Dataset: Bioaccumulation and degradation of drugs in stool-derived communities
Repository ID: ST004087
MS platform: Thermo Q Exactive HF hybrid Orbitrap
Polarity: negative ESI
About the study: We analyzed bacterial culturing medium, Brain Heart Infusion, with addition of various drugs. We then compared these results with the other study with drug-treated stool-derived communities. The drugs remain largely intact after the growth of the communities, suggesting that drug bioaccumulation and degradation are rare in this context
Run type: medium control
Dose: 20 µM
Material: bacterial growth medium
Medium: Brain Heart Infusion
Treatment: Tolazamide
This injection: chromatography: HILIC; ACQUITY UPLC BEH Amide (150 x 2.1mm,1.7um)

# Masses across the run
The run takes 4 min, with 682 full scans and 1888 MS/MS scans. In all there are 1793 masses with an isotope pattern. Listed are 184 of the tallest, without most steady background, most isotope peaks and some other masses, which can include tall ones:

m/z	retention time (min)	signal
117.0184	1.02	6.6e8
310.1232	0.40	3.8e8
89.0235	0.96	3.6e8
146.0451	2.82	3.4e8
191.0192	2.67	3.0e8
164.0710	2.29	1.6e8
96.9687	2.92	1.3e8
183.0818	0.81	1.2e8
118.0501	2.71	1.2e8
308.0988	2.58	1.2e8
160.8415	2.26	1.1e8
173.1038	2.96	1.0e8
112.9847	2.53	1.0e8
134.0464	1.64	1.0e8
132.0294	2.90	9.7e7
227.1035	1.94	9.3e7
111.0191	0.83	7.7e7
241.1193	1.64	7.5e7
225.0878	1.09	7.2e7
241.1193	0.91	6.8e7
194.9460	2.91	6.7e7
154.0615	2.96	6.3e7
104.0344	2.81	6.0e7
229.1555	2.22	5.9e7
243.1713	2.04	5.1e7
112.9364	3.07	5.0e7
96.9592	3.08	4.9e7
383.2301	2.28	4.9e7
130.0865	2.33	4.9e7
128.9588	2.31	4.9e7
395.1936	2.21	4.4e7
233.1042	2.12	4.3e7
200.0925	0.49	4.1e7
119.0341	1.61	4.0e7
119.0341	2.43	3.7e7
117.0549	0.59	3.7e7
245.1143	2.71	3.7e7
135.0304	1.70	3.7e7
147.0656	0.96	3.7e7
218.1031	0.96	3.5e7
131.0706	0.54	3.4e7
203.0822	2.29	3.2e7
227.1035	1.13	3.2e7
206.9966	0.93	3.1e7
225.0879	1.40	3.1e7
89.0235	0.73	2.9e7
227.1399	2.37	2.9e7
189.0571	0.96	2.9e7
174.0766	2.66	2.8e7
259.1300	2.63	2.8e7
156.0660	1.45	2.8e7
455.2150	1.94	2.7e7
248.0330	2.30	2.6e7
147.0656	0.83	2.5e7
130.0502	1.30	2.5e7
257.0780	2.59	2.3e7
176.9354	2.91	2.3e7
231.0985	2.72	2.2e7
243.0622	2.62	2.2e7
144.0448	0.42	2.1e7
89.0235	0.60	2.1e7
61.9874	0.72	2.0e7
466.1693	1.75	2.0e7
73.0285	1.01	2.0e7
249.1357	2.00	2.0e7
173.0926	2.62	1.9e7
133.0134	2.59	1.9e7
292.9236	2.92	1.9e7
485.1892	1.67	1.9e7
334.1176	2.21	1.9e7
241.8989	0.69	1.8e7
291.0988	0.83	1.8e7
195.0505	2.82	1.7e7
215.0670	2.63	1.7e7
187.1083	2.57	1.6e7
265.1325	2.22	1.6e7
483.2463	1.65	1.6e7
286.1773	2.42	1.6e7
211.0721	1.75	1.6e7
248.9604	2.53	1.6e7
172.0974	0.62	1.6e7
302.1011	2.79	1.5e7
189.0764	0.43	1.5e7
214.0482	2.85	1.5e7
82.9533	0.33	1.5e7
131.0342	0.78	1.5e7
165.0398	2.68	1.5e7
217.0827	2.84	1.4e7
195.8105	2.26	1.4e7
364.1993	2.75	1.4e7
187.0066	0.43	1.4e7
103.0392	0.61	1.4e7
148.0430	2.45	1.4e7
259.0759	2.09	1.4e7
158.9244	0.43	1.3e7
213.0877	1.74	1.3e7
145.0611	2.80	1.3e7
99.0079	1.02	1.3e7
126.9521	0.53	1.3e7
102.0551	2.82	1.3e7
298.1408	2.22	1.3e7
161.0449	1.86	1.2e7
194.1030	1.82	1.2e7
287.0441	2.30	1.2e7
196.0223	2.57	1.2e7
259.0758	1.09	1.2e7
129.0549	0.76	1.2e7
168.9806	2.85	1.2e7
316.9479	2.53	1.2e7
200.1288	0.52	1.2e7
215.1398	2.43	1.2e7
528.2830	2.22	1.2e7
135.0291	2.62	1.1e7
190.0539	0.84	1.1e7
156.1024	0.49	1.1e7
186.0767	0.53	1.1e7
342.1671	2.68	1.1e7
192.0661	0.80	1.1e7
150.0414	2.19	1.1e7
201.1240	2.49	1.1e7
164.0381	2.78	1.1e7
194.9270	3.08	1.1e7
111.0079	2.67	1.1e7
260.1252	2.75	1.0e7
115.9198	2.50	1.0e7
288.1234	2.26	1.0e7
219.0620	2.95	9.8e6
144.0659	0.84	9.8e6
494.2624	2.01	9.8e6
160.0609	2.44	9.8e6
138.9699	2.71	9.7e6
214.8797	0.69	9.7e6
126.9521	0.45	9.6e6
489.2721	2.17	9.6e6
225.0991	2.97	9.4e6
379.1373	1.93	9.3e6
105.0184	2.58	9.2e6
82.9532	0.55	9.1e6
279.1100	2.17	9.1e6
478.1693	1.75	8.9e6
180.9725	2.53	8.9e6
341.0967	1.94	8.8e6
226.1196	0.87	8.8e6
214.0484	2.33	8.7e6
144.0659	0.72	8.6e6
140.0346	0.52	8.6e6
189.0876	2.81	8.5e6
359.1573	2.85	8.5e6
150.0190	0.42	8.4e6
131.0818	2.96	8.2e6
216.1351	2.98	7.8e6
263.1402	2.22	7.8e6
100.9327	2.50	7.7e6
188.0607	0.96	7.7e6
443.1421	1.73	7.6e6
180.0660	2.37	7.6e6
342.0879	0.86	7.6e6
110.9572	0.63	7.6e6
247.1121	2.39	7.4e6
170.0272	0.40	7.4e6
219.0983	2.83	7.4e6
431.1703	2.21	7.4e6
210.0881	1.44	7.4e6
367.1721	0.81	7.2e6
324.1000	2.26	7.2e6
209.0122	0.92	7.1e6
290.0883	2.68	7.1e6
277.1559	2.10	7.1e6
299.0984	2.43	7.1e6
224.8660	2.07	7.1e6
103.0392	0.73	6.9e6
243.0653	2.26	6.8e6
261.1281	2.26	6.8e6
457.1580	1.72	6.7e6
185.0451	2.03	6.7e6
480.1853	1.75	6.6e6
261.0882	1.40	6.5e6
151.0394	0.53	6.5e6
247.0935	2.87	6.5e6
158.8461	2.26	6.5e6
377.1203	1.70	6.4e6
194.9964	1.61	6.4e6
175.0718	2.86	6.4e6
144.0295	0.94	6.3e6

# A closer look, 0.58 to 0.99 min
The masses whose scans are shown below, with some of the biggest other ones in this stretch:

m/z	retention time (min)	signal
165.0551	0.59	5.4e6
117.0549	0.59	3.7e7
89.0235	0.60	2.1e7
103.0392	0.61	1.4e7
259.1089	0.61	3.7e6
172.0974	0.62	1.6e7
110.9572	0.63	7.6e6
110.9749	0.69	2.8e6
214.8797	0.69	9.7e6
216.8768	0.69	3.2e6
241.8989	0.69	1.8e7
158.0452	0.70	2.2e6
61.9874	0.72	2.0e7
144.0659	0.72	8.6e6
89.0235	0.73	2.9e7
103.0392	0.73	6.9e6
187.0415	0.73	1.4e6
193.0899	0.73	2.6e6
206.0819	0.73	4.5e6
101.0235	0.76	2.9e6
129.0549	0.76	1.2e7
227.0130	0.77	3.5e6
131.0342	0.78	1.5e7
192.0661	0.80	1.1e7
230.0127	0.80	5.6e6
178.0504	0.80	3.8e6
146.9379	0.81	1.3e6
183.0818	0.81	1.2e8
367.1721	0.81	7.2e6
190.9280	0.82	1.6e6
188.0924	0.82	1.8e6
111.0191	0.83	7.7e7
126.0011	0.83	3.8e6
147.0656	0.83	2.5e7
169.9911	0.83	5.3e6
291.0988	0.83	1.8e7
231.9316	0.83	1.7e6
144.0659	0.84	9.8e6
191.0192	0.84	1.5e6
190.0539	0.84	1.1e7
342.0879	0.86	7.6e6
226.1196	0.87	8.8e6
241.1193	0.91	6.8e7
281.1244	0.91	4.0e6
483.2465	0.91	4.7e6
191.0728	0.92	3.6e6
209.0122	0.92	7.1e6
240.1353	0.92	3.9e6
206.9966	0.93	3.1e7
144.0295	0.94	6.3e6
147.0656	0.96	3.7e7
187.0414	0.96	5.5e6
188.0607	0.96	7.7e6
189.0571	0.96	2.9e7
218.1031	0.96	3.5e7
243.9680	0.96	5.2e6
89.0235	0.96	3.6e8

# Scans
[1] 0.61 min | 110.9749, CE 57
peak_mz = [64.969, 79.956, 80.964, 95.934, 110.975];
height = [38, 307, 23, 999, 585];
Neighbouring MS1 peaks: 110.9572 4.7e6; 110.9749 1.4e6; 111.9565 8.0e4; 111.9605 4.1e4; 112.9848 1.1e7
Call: Likely inorganic or metal-containing ion. Estimated probability 0.80. The spectrum may be mixed.

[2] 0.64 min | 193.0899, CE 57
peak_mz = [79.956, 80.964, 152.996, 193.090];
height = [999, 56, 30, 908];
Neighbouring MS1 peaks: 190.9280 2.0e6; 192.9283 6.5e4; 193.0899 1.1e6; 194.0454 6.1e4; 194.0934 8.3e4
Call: Tentatively octane-1-sulfonic acid, CCCCCCCCS(=O)(=O)O (C8H18O3S, [M-H]-). Estimated probability 0.66.
Annotated peaks:
80.964 = HO3S-
193.090 = precursor
Possible structures for C8H18O3S [M-H]- (probability):
octane-1-sulfonic acid, CCCCCCCCS(=O)(=O)O (0.66)
none of these (0.34)

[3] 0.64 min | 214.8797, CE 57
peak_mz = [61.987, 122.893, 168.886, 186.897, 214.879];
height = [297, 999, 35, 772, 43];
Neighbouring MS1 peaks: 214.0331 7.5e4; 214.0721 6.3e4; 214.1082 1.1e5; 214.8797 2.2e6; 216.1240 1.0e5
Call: Likely inorganic or metal-containing ion. Estimated probability 0.80.

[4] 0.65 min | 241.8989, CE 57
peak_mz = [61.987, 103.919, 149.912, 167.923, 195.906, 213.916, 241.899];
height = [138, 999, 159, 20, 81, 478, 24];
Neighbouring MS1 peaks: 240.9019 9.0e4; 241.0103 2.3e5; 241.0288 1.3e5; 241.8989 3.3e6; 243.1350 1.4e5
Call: Likely inorganic or metal-containing ion. Estimated probability 0.80.

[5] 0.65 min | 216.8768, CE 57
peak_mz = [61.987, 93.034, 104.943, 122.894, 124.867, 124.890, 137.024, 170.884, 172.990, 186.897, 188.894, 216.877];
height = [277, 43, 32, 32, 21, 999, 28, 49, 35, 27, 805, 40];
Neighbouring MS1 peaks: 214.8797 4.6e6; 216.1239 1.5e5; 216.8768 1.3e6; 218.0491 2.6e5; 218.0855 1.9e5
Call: Likely inorganic or metal-containing ion. Estimated probability 0.80.

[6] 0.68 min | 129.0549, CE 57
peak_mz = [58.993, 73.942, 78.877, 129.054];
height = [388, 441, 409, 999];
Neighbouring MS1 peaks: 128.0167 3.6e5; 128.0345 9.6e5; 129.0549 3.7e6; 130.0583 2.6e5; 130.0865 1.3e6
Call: Best ion formula, uncertain: C6H9O3-. Much of the strong signal is not assigned to this ion.

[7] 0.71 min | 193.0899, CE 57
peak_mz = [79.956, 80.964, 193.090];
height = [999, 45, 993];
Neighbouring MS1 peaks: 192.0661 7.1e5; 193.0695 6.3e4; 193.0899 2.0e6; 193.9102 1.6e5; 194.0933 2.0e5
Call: Best ion formula, uncertain: C8H17O3S-. Estimated probability 0.54. Class: Organic sulfonic acids and derivatives.
Annotated peaks:
80.964 = HO3S-
193.090 = precursor

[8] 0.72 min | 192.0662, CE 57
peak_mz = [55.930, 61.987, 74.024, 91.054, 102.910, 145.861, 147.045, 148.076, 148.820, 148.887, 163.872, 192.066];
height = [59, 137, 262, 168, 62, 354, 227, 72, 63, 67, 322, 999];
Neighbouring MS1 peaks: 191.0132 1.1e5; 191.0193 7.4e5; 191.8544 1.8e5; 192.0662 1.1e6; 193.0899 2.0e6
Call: The ion is C10H10NO3-.

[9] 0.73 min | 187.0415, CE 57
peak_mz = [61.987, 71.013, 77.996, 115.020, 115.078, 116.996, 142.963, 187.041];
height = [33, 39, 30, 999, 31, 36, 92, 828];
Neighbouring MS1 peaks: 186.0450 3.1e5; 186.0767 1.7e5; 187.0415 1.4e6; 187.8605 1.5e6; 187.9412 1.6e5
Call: Ranked ion formulas (unconfirmed): C8H11O3S-, score 0.48. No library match.

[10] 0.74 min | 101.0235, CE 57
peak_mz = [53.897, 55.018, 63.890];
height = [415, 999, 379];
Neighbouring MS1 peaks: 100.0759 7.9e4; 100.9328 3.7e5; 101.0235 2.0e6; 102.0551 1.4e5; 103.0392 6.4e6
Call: Best ion formula, uncertain: C4H5O3-. This scan alone may not settle the call. Estimated probability 0.87.
Annotated peaks:
55.018 = C3H3O- loss of CH2O2

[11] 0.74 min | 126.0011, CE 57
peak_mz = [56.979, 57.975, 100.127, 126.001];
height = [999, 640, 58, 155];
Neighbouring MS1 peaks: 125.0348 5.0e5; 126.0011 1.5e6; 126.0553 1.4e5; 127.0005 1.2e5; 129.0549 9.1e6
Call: C5H4NOS-; most likely C5H5NOS as [M-H]-. No structure assigned. Estimated probability 0.86.
Annotated peaks:
56.979 = C2HS- loss of C3H3NO
57.975 = CNS- loss of C4H4O
126.001 = precursor
Possible structures for C5H5NOS [M-H]- (probability):
Pyrithione, On1ccccc1=S (0.10)
5-(oxiran-2-yl)-1,2-thiazole, c1cc(C2CO2)sn1 (0.09)
1-(1,3-thiazol-2-yl)ethenol, C=C(O)c1nccs1 (0.08)
none of these (0.73)

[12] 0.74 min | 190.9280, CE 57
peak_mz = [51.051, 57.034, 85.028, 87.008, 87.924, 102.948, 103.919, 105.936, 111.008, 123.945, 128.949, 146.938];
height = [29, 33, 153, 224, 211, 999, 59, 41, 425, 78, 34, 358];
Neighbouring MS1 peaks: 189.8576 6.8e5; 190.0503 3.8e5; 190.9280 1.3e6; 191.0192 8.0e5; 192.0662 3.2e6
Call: Likely inorganic or metal-containing ion. Estimated probability 0.80.

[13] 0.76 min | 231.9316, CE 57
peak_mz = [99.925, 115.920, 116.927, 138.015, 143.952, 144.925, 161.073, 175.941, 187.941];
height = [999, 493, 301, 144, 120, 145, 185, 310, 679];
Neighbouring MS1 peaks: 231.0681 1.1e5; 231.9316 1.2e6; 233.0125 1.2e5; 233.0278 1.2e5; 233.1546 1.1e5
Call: Likely inorganic or metal-containing ion. Estimated probability 0.80.

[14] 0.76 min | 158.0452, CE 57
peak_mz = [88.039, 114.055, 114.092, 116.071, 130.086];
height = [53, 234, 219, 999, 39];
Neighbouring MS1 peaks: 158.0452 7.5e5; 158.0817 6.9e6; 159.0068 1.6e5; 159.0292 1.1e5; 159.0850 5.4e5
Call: The ion is C6H8NO4-. This scan alone may not settle the call. Much of the strong signal is not assigned to this ion. The spectrum may be mixed.

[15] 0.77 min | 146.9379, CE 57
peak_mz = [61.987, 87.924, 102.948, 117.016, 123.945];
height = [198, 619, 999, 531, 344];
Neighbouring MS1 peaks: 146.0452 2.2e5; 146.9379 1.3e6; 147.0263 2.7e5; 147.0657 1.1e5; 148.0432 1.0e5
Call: Likely inorganic or metal-containing ion. Estimated probability 0.80.

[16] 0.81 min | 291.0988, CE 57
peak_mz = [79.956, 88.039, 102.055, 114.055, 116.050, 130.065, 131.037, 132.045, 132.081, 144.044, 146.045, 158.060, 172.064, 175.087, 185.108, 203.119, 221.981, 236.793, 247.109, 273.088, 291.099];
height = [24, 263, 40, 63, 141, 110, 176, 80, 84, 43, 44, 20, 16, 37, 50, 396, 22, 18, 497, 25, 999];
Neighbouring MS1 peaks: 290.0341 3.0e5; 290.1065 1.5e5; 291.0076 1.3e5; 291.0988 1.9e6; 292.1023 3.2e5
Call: Best ion formula, uncertain: C14H15N2O5-. Estimated probability 0.56.
Annotated peaks:
88.039 = C3H6NO2-
102.055 = C4H8NO2-
114.055 = C5H8NO2-
116.050 = C8H6N-
130.065 = C9H8N-
132.045 = C8H6NO-
132.081 = C9H10N-
144.044 = C9H6NO-
146.045 = C5H8NO4-
158.060 = C10H8NO-
175.087 = C10H11N2O-
185.108 = C12H13N2-
203.119 = C12H15N2O- loss of C2O4
247.109 = C13H15N2O3- loss of CO2
273.088 = C14H13N2O4- loss of H2O
291.099 = precursor

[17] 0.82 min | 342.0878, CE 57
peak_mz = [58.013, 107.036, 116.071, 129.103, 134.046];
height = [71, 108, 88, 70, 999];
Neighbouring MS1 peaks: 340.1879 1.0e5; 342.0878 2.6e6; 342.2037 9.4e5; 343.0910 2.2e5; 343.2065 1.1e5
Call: Best ion formula, uncertain: C12H16N5O5S-. Estimated probability 0.84.
Annotated peaks:
116.071 = C5H10NO2-
129.103 = C6H13N2O-

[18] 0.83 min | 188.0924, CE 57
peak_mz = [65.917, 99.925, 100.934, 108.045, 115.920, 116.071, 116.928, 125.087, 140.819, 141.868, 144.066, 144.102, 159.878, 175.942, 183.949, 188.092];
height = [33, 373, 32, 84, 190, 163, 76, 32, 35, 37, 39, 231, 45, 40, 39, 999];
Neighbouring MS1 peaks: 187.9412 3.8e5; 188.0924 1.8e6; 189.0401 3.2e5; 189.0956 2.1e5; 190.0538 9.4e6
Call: C8H14NO4-; most likely C8H15NO4 as [M-H]-. No structure assigned.

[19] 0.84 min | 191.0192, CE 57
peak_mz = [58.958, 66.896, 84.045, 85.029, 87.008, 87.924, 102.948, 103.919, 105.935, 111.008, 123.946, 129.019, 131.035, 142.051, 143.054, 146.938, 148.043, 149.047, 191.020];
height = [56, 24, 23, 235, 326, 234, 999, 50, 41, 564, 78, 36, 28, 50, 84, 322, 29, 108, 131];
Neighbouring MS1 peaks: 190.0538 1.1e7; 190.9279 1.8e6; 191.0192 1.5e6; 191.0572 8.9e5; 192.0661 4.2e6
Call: The ion is C6H7O7-. Much of the strong signal is not assigned to this ion. The spectrum may be mixed.

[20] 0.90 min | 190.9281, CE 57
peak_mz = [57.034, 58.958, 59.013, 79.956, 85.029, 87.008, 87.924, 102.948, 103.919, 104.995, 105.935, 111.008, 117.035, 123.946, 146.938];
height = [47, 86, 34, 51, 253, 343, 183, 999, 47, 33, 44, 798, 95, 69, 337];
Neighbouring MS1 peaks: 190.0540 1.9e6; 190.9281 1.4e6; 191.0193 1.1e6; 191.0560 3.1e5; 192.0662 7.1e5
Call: Likely inorganic or metal-containing ion. Estimated probability 0.80. The spectrum may be mixed.

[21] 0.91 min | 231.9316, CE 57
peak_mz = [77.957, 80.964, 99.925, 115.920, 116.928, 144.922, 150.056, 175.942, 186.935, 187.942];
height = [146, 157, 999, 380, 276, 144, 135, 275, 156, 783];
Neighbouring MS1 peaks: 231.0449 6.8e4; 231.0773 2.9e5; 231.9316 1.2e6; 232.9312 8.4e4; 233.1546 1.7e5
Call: Likely inorganic or metal-containing ion. Estimated probability 0.80.

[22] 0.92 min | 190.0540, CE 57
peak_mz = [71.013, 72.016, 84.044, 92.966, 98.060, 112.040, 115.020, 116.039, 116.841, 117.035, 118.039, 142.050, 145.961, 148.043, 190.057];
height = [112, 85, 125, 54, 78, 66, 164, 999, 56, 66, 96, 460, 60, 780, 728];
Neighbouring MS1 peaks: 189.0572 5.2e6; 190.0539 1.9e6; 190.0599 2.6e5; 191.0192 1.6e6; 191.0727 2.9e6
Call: Mass differences fit C2H2O to 148.043, CH4S to 142.050. No confident formula. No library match.

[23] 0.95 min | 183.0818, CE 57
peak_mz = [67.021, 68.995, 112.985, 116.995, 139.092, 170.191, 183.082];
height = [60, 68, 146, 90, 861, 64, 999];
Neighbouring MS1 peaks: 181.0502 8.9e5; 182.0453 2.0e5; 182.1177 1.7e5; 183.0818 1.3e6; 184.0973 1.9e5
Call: Mass differences fit CO2 to 139.092. No confident formula. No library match.

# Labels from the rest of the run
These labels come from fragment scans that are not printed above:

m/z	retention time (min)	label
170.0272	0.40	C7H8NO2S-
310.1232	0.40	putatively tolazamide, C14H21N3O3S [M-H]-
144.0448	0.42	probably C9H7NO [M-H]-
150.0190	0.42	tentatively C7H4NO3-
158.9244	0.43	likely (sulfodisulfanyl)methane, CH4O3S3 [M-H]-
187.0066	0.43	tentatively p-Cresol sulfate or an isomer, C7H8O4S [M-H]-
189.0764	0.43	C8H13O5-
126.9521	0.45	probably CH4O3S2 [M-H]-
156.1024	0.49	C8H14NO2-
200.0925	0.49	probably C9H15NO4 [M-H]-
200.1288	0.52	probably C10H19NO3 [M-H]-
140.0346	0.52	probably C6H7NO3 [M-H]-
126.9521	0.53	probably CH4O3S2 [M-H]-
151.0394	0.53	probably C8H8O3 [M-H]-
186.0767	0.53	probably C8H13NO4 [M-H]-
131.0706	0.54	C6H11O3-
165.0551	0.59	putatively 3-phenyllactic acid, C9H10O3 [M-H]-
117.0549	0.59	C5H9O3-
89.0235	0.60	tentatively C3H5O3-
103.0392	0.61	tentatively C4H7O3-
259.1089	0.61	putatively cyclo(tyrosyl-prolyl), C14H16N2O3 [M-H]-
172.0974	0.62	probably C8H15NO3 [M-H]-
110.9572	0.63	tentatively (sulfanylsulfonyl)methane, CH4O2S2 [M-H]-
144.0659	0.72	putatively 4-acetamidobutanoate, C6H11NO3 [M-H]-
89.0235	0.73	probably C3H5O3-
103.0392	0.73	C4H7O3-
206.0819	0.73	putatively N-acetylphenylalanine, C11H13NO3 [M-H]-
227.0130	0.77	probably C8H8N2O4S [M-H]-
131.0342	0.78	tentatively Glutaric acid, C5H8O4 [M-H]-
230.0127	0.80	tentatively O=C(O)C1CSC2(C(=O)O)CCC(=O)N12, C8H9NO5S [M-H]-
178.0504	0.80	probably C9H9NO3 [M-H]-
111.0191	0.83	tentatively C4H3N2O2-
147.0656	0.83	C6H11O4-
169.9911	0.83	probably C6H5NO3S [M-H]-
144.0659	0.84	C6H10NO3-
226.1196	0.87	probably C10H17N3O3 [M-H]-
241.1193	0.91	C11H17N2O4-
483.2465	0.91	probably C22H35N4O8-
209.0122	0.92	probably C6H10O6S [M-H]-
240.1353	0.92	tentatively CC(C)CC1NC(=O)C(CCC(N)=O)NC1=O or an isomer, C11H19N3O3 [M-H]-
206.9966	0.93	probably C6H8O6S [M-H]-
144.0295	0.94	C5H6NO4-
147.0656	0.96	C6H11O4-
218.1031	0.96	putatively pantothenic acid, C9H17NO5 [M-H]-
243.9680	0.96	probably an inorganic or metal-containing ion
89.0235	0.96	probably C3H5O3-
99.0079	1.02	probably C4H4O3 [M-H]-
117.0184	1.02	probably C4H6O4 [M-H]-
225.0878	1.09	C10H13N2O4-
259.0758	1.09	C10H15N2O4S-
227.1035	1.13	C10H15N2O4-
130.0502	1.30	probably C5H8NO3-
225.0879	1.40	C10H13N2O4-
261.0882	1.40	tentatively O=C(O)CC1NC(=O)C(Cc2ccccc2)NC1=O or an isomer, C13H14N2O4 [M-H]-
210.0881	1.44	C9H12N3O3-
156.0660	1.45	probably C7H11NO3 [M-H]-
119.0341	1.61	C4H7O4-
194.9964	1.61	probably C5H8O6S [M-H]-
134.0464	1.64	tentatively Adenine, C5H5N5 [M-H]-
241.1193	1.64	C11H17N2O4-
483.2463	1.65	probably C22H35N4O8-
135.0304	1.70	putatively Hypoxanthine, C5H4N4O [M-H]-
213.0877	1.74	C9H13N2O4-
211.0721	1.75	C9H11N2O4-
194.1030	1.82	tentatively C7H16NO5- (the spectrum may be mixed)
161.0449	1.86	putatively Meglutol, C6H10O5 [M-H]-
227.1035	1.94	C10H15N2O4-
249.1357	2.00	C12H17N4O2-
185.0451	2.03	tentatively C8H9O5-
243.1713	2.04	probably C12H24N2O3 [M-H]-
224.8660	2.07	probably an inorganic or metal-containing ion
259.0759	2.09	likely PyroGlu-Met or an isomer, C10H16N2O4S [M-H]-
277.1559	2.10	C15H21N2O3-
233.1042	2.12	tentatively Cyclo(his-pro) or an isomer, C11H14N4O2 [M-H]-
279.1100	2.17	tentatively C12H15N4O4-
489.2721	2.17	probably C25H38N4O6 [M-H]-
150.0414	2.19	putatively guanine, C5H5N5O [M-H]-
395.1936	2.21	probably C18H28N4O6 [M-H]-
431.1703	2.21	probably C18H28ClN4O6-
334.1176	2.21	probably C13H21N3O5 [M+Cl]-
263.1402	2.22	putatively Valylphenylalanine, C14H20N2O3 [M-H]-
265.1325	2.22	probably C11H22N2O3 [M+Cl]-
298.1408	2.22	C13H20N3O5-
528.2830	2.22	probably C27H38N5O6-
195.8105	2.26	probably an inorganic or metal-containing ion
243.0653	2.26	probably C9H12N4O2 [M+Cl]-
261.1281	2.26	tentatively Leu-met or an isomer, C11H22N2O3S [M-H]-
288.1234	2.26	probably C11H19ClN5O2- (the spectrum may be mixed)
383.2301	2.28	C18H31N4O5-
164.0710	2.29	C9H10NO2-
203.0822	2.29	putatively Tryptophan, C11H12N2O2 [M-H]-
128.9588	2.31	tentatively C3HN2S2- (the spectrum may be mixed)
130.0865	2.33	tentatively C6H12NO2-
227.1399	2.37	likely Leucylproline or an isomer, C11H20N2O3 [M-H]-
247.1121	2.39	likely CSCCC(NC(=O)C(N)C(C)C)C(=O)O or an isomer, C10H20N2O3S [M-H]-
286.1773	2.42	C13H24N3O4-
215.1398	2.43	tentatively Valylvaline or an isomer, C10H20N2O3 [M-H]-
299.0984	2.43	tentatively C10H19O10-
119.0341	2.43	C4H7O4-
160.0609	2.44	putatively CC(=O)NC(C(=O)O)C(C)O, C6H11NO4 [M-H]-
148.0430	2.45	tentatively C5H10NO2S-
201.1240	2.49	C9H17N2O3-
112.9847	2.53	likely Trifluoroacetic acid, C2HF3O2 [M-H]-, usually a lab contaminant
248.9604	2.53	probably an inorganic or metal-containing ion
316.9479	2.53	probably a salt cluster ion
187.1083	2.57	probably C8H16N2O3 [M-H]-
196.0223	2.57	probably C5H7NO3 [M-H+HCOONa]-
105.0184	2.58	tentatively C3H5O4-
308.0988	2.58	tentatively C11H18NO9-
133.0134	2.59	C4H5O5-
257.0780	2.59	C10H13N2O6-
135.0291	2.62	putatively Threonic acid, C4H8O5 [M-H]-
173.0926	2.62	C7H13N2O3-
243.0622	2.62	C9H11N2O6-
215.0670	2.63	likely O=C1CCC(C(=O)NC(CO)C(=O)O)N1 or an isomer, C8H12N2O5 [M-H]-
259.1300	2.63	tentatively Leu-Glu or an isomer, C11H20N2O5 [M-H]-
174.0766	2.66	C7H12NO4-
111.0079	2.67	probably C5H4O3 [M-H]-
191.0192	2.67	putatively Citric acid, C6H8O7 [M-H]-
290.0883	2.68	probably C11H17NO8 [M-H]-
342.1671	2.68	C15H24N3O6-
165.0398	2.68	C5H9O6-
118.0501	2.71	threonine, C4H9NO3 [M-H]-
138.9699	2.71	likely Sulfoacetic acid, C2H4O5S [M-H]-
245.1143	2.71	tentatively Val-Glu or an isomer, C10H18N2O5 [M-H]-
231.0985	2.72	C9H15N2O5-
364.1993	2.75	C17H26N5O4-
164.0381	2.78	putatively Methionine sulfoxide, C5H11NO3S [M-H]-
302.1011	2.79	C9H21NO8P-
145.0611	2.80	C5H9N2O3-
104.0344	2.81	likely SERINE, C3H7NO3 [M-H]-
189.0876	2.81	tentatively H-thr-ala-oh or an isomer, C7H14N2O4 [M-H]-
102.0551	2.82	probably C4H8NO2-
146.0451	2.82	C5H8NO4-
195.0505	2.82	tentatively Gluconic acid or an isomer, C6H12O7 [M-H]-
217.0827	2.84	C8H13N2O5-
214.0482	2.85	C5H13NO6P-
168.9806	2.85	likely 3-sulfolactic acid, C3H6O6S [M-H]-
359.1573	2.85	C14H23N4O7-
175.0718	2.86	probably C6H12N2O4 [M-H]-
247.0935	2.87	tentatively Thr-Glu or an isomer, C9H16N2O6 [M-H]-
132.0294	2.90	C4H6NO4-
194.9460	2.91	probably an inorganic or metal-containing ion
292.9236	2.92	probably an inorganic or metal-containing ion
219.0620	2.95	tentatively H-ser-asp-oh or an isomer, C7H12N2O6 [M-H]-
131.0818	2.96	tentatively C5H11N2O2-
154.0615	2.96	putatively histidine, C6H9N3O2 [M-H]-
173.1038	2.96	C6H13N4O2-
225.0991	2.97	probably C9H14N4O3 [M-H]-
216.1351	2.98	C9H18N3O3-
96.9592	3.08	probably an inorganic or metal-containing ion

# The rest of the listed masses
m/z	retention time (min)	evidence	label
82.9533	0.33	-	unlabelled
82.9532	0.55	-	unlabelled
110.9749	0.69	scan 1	probably an inorganic or metal-containing ion
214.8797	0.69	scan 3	probably an inorganic or metal-containing ion
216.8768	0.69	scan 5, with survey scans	probably an isotope peak of 214.8797
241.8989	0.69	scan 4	probably an inorganic or metal-containing ion
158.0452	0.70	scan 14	probably C6H8NO4- (the spectrum may be mixed)
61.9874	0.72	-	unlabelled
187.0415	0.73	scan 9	unlabelled
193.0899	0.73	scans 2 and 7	tentatively octane-1-sulfonic acid, C8H18O3S [M-H]-, usually a lab contaminant
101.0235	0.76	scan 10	tentatively C4H5O3-
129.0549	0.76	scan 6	tentatively C6H9O3- (the spectrum may be mixed)
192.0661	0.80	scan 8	probably C10H10NO3-
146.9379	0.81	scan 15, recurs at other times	probably an inorganic or metal-containing ion (perhaps background, or a peak's tail)
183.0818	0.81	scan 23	unlabelled
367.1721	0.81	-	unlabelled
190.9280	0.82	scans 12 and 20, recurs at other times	probably an inorganic or metal-containing ion (perhaps background, or a peak's tail)
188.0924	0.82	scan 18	probably C8H15NO4 [M-H]-
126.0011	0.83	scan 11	probably C5H5NOS [M-H]-
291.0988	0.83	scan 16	tentatively C14H15N2O5-
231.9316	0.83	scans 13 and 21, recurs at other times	probably an inorganic or metal-containing ion (perhaps background, or a peak's tail)
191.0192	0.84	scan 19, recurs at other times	probably C6H7O7- (the spectrum may be mixed) (perhaps background, or a peak's tail)
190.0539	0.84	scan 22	unlabelled
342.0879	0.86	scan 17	tentatively C12H16N5O5S-
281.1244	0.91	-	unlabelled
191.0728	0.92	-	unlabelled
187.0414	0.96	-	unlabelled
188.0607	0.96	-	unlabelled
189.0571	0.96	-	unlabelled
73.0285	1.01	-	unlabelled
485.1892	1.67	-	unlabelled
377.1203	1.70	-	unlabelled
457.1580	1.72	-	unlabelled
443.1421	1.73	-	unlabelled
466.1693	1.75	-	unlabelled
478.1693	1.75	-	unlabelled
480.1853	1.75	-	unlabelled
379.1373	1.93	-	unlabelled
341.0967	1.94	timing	probably [M+CF3COO]- of the molecule that gives 227.1035 (C10H16N2O4)
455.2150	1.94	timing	probably [2M-H]- of the molecule that gives 227.1035 (C10H16N2O4)
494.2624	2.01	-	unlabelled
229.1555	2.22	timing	probably [M-H]- of the molecule that gives 265.1325 (C11H22N2O3)
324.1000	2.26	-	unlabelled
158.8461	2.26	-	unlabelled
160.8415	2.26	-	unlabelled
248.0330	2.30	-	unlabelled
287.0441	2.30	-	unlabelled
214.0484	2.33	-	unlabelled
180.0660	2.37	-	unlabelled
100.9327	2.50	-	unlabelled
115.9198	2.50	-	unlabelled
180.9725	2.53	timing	probably [M-H+HCOONa]- of the molecule that gives 112.9847 (likely Trifluoroacetic acid), usually a lab contaminant
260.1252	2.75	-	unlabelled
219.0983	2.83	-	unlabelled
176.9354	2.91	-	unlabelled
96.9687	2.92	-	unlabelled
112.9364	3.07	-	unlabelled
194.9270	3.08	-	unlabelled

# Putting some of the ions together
- At 1.94 min, 3 masses probably come from one molecule, C10H16N2O4: 227.1035 [M-H]-, 341.0967 [M+CF3COO]- and 455.2150 [2M-H]-.
- At 2.22 min, 2 masses probably come from one molecule, C11H22N2O3: 265.1325 [M+Cl]- and 229.1555 [M-H]-.
- At 2.53 min, 2 masses probably come from one molecule, likely Trifluoroacetic acid (C2HF3O2), usually a lab contaminant: 112.9847 [M-H]- and 180.9725 [M-H+HCOONa]-.